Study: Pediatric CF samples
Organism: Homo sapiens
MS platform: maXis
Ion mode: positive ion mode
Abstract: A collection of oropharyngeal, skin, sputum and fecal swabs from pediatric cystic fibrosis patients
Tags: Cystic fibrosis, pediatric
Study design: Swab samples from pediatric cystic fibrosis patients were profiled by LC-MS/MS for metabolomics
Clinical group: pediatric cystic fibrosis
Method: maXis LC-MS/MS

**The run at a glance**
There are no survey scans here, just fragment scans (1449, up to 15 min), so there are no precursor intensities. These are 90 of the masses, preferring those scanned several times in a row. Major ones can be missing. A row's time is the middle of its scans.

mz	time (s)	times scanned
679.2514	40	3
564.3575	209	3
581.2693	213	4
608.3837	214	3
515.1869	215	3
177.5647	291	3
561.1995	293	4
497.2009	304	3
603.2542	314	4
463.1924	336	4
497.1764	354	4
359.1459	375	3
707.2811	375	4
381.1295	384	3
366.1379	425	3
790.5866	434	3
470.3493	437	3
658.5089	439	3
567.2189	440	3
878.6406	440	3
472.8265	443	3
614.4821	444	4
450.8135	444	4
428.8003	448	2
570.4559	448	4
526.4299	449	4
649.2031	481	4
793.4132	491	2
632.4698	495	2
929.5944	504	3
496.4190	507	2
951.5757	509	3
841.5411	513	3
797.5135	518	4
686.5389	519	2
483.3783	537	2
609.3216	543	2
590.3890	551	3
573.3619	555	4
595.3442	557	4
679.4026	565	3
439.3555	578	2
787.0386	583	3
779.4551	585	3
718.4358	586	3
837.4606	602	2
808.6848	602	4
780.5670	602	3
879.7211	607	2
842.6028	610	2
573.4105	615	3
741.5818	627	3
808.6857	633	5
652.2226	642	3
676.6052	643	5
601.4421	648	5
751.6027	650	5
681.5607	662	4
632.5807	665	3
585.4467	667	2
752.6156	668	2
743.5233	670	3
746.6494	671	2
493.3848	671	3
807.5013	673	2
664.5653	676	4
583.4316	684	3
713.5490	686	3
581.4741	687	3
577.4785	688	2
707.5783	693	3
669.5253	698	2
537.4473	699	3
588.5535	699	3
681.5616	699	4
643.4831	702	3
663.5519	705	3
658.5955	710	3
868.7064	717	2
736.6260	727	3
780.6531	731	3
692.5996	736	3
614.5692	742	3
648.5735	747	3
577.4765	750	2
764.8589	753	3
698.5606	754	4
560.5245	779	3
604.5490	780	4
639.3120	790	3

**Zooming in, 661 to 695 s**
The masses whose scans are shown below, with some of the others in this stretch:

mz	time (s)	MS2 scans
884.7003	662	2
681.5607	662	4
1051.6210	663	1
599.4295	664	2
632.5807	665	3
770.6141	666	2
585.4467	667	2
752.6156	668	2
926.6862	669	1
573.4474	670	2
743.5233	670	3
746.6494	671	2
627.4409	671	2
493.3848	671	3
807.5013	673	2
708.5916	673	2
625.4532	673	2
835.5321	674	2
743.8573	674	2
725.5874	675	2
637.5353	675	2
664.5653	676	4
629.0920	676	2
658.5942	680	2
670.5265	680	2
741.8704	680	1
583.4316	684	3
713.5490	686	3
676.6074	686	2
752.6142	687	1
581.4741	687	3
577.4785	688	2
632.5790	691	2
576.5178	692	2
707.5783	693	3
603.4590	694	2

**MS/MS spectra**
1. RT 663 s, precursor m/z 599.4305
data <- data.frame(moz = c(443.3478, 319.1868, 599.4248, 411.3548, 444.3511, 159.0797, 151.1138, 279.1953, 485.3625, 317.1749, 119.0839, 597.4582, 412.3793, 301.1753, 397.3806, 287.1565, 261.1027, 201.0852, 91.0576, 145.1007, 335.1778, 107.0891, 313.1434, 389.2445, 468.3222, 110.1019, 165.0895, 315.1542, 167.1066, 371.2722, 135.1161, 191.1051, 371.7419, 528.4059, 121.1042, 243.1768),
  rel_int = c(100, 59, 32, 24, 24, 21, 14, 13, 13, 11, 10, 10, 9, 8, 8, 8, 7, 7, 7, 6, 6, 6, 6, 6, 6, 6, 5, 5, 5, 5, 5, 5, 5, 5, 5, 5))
Ion formula probably C37H59O6+. A better scan would help confirm this.

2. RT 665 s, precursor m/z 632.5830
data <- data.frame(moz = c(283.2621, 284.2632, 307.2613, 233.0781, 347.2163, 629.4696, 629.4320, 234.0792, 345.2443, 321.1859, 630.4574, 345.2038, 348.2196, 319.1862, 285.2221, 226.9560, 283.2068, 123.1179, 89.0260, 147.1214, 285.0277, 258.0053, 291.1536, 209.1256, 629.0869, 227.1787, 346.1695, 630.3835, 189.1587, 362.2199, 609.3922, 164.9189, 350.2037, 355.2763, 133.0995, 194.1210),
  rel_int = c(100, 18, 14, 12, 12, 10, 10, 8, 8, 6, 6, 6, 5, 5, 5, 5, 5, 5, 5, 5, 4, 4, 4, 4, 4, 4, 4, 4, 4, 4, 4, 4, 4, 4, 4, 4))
Tentatively CCCCCCCCCCCCCCCC(=O)OCCOCCOCCOCCOCCCCCCCCCCCCC or a related isomer (C37H74O6, [M+NH4]+). Confidence 0.51. Class: Fatty Acyls. A better scan would help confirm this.
Assigned peaks: m/z 283.2621 C18H35O2+; m/z 307.2613 C20H35O2+
Ranked candidates for C37H74O6 [M+NH4]+: CCCCCCCCCCCCCCCC(=O)OCCOCCOCCOCCOCCCCCCCCCCCCC: 0.32; something else: 0.68

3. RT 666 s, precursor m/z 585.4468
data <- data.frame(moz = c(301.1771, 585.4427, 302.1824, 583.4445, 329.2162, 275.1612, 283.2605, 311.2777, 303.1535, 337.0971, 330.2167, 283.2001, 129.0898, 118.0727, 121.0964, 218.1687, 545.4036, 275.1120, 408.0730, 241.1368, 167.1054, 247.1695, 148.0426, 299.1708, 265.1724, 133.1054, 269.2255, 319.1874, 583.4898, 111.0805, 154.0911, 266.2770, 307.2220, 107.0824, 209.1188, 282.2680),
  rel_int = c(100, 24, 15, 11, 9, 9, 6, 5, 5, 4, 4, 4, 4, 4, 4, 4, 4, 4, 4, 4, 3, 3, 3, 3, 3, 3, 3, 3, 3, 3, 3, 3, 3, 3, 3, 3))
Ion formula probably C37H61O5+. A better scan would help confirm this.

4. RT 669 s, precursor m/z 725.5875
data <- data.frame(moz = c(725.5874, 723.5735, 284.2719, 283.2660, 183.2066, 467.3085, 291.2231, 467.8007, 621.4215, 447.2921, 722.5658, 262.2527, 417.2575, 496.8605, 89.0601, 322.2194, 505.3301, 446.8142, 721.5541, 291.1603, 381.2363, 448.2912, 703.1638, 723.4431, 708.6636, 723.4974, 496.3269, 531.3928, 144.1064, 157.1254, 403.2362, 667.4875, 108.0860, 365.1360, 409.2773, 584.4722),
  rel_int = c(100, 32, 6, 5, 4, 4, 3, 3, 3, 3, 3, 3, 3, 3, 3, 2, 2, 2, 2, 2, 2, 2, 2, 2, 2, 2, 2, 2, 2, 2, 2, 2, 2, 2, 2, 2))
Ion formula probably C41H82NaO8+. Another ion of the same compound would help confirm this.

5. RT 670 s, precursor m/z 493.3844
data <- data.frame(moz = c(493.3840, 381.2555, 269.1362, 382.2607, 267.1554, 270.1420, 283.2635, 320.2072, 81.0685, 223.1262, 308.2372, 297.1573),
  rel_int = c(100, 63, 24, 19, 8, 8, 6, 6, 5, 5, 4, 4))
Ion formula C28H54NaO5+; adduct and structure open. A better scan would help confirm this.

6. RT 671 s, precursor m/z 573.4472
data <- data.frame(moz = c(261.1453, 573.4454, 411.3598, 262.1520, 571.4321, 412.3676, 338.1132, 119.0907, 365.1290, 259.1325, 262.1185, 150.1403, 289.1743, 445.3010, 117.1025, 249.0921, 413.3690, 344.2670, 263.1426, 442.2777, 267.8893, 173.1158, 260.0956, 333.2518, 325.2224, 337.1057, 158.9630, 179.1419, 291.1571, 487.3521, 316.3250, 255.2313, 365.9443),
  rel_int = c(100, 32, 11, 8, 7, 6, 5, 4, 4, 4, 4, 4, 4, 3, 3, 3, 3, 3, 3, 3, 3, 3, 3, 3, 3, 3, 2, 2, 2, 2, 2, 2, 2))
Ion formula C36H61O5+; adduct and structure open. A better scan would help confirm this. Some main peaks are unassigned, so the spectrum may be mixed.

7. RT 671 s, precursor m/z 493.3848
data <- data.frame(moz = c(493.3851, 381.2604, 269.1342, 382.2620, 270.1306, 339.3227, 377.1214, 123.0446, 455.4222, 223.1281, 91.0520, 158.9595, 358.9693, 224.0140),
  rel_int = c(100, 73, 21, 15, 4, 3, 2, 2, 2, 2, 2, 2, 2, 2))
Ion C28H54NaO5+, likely [M+Na]+ of C28H54O5; structure open. A better scan would help confirm this. Confidence 0.89.
Assigned peaks: m/z 269.1342 C12H22NaO5+; m/z 381.2604 C20H38NaO5+ loss of C8H16; m/z 493.3851 C28H54NaO5+ (precursor)

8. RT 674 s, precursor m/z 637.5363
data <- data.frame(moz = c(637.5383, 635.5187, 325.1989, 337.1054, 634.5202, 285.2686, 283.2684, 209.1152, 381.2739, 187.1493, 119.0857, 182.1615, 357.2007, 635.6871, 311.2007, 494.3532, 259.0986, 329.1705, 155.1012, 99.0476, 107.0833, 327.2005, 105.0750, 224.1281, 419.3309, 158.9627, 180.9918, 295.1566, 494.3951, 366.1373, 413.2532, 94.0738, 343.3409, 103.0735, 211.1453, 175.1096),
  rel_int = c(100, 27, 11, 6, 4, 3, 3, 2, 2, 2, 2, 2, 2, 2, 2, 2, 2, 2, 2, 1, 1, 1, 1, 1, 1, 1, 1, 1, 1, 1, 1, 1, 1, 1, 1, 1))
Ion formula probably C39H73O6+. A better scan would help confirm this.

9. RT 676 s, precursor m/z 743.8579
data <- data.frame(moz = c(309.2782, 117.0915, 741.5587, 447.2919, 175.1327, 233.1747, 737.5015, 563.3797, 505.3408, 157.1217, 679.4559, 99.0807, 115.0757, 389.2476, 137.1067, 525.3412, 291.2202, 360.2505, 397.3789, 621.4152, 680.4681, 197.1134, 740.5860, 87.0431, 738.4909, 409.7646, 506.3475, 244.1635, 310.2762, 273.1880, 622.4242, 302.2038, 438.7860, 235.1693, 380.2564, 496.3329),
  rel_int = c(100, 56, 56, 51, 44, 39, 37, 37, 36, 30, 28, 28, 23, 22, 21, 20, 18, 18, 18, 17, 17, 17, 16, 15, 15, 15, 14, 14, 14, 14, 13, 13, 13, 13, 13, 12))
Low-mass fragments fit 137.1067 C8H13N2+, 115.0757 C6H11O2+, 99.0807 C6H11O+, 87.0431 C4H7O2+.

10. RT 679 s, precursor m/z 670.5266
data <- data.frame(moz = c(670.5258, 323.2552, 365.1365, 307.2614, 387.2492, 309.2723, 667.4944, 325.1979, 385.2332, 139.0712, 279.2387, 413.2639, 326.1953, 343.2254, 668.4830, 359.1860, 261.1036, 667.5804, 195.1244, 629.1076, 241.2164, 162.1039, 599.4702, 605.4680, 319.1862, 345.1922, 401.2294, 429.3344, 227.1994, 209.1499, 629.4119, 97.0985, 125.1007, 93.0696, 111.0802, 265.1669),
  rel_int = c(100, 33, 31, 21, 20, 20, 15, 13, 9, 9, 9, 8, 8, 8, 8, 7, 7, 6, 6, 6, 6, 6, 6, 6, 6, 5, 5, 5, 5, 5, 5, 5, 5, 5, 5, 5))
Low-mass fragments fit 111.0802 C7H11O+, 93.0696 C7H9+.

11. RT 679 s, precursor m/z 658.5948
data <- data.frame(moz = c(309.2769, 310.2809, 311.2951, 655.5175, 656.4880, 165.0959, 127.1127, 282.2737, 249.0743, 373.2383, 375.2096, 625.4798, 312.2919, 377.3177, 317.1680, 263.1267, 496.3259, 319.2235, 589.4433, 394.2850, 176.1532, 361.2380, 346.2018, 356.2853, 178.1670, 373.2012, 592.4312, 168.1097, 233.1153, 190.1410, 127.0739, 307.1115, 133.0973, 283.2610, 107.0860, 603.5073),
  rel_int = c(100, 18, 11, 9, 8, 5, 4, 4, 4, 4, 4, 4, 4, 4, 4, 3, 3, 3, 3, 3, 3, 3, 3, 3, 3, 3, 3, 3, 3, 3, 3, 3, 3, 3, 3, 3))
Formula candidates: C39H80NO6+ 0.34.

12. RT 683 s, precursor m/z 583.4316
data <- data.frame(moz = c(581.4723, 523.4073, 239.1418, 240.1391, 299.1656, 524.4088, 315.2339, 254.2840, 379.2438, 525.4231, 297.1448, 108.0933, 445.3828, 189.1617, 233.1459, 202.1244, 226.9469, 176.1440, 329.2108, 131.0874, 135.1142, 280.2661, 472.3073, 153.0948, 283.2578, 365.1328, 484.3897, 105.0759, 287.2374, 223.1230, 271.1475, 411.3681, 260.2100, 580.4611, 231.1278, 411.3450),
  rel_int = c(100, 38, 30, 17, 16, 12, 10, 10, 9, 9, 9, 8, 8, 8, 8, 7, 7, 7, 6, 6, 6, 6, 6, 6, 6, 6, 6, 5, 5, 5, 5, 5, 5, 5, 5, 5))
Ion formula probably C35H60NaO5+. Another ion of the same compound would help confirm this.

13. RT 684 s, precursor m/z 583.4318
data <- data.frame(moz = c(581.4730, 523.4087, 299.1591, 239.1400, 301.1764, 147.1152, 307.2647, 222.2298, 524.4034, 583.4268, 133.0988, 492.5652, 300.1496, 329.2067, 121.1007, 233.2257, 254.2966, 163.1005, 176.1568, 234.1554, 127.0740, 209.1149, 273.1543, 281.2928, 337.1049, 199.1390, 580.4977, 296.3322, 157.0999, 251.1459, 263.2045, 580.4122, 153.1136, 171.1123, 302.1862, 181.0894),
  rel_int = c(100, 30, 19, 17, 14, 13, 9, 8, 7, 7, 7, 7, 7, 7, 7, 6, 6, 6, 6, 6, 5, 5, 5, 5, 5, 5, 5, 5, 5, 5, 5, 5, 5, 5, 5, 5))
Ion formula probably C35H60NaO5+. Another ion of the same compound would help confirm this.

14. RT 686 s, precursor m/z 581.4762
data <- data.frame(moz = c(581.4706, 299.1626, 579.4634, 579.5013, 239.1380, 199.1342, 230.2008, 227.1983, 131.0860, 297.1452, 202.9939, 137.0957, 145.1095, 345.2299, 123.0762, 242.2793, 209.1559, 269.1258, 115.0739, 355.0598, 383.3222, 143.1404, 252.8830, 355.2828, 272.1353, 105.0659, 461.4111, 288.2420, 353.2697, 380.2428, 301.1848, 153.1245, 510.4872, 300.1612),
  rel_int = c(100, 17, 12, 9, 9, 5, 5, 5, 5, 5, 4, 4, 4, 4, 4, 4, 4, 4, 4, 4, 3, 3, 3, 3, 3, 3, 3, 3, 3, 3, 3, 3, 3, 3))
Ion formula probably C33H66NaO6+. Another ion of the same compound would help confirm this.

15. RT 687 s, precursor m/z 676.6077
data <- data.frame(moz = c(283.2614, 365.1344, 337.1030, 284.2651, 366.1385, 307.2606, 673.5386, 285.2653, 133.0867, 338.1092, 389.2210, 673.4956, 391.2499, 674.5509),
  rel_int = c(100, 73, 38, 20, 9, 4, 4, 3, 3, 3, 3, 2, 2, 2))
Likely CCCCCCCCCCCCCCCC(=O)OCCOCCOCCOCCOCCOCCCCCCCCCCCCC or a close isomer (C39H78O7, [M+NH4]+).

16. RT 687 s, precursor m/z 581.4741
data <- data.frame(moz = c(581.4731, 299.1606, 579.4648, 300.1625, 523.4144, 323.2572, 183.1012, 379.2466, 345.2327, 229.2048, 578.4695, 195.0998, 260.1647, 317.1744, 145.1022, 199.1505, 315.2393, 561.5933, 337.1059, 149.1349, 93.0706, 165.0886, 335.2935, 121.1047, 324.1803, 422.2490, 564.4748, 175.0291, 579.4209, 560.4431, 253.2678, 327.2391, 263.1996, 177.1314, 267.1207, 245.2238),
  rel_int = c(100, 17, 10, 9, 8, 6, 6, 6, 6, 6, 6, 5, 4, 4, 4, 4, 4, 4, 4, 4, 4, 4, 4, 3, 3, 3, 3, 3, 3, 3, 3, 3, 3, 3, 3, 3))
Ion formula C33H66NaO6+; adduct and structure open. Another ion of the same compound would help confirm this.

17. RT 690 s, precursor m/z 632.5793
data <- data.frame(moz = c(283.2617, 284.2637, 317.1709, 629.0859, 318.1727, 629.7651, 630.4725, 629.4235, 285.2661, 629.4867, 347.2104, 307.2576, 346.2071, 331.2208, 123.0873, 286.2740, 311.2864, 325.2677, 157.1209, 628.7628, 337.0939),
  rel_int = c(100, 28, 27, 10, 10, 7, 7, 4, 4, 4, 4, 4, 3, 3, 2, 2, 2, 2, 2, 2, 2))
Ion formula probably C37H78NO6+. Confidence 0.62.
Assigned peaks: m/z 283.2617 C18H35O2+
Ranked candidates for C37H74O6 [M+NH4]+: CCCCCCCCCCCCCCCC(=O)OCCOCCOCCOCCOCCCCCCCCCCCCC: 0.49; something else: 0.51

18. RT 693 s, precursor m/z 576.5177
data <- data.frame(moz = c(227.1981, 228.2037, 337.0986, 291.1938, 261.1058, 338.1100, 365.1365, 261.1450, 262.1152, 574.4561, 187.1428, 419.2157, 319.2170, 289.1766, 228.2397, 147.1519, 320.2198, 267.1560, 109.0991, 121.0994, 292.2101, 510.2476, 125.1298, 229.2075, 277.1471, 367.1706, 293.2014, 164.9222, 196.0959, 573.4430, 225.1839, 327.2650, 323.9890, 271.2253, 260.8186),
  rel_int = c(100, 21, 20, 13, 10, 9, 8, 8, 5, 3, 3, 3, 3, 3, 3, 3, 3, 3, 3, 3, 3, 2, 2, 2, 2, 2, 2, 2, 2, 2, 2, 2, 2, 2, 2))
Ion formula C33H70NO6+; adduct and structure open. A better scan would help confirm this. Some main peaks are unassigned, so the spectrum may be mixed.

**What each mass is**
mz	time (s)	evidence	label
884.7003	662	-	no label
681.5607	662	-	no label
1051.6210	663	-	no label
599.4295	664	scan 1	tentatively C37H59O6+
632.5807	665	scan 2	tentatively CCCCCCCCCCCCCCCC(=O)OCCOCCOCCOCCOCCCCCCCCCCCCC or an isomer, C37H74O6 [M+NH4]+, usually a lab contaminant
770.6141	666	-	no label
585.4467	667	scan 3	tentatively C37H61O5+
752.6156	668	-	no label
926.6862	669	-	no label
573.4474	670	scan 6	probably C36H61O5+ (the spectrum may be mixed)
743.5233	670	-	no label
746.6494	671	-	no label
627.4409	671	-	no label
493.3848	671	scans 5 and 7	probably C28H54O5 [M+Na]+
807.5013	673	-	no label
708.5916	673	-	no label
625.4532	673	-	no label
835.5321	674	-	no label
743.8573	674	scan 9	no label
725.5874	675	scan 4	tentatively C41H82NaO8+
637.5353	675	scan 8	tentatively C39H73O6+
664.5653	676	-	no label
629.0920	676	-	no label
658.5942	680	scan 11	no label
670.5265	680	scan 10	no label
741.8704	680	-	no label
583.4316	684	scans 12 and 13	tentatively C35H60NaO5+
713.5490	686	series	likely an ethoxylated polymer, one of a series with steps of C2H4O
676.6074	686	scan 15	likely CCCCCCCCCCCCCCCC(=O)OCCOCCOCCOCCOCCOCCCCCCCCCCCCC or an isomer, C39H78O7 [M+NH4]+, usually a lab contaminant
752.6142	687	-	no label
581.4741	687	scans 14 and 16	tentatively C33H66NaO6+, in a PEG-type series, so probably a contaminant
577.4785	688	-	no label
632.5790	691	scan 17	tentatively C37H78NO6+
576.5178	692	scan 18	probably C33H70NO6+ (the spectrum may be mixed)
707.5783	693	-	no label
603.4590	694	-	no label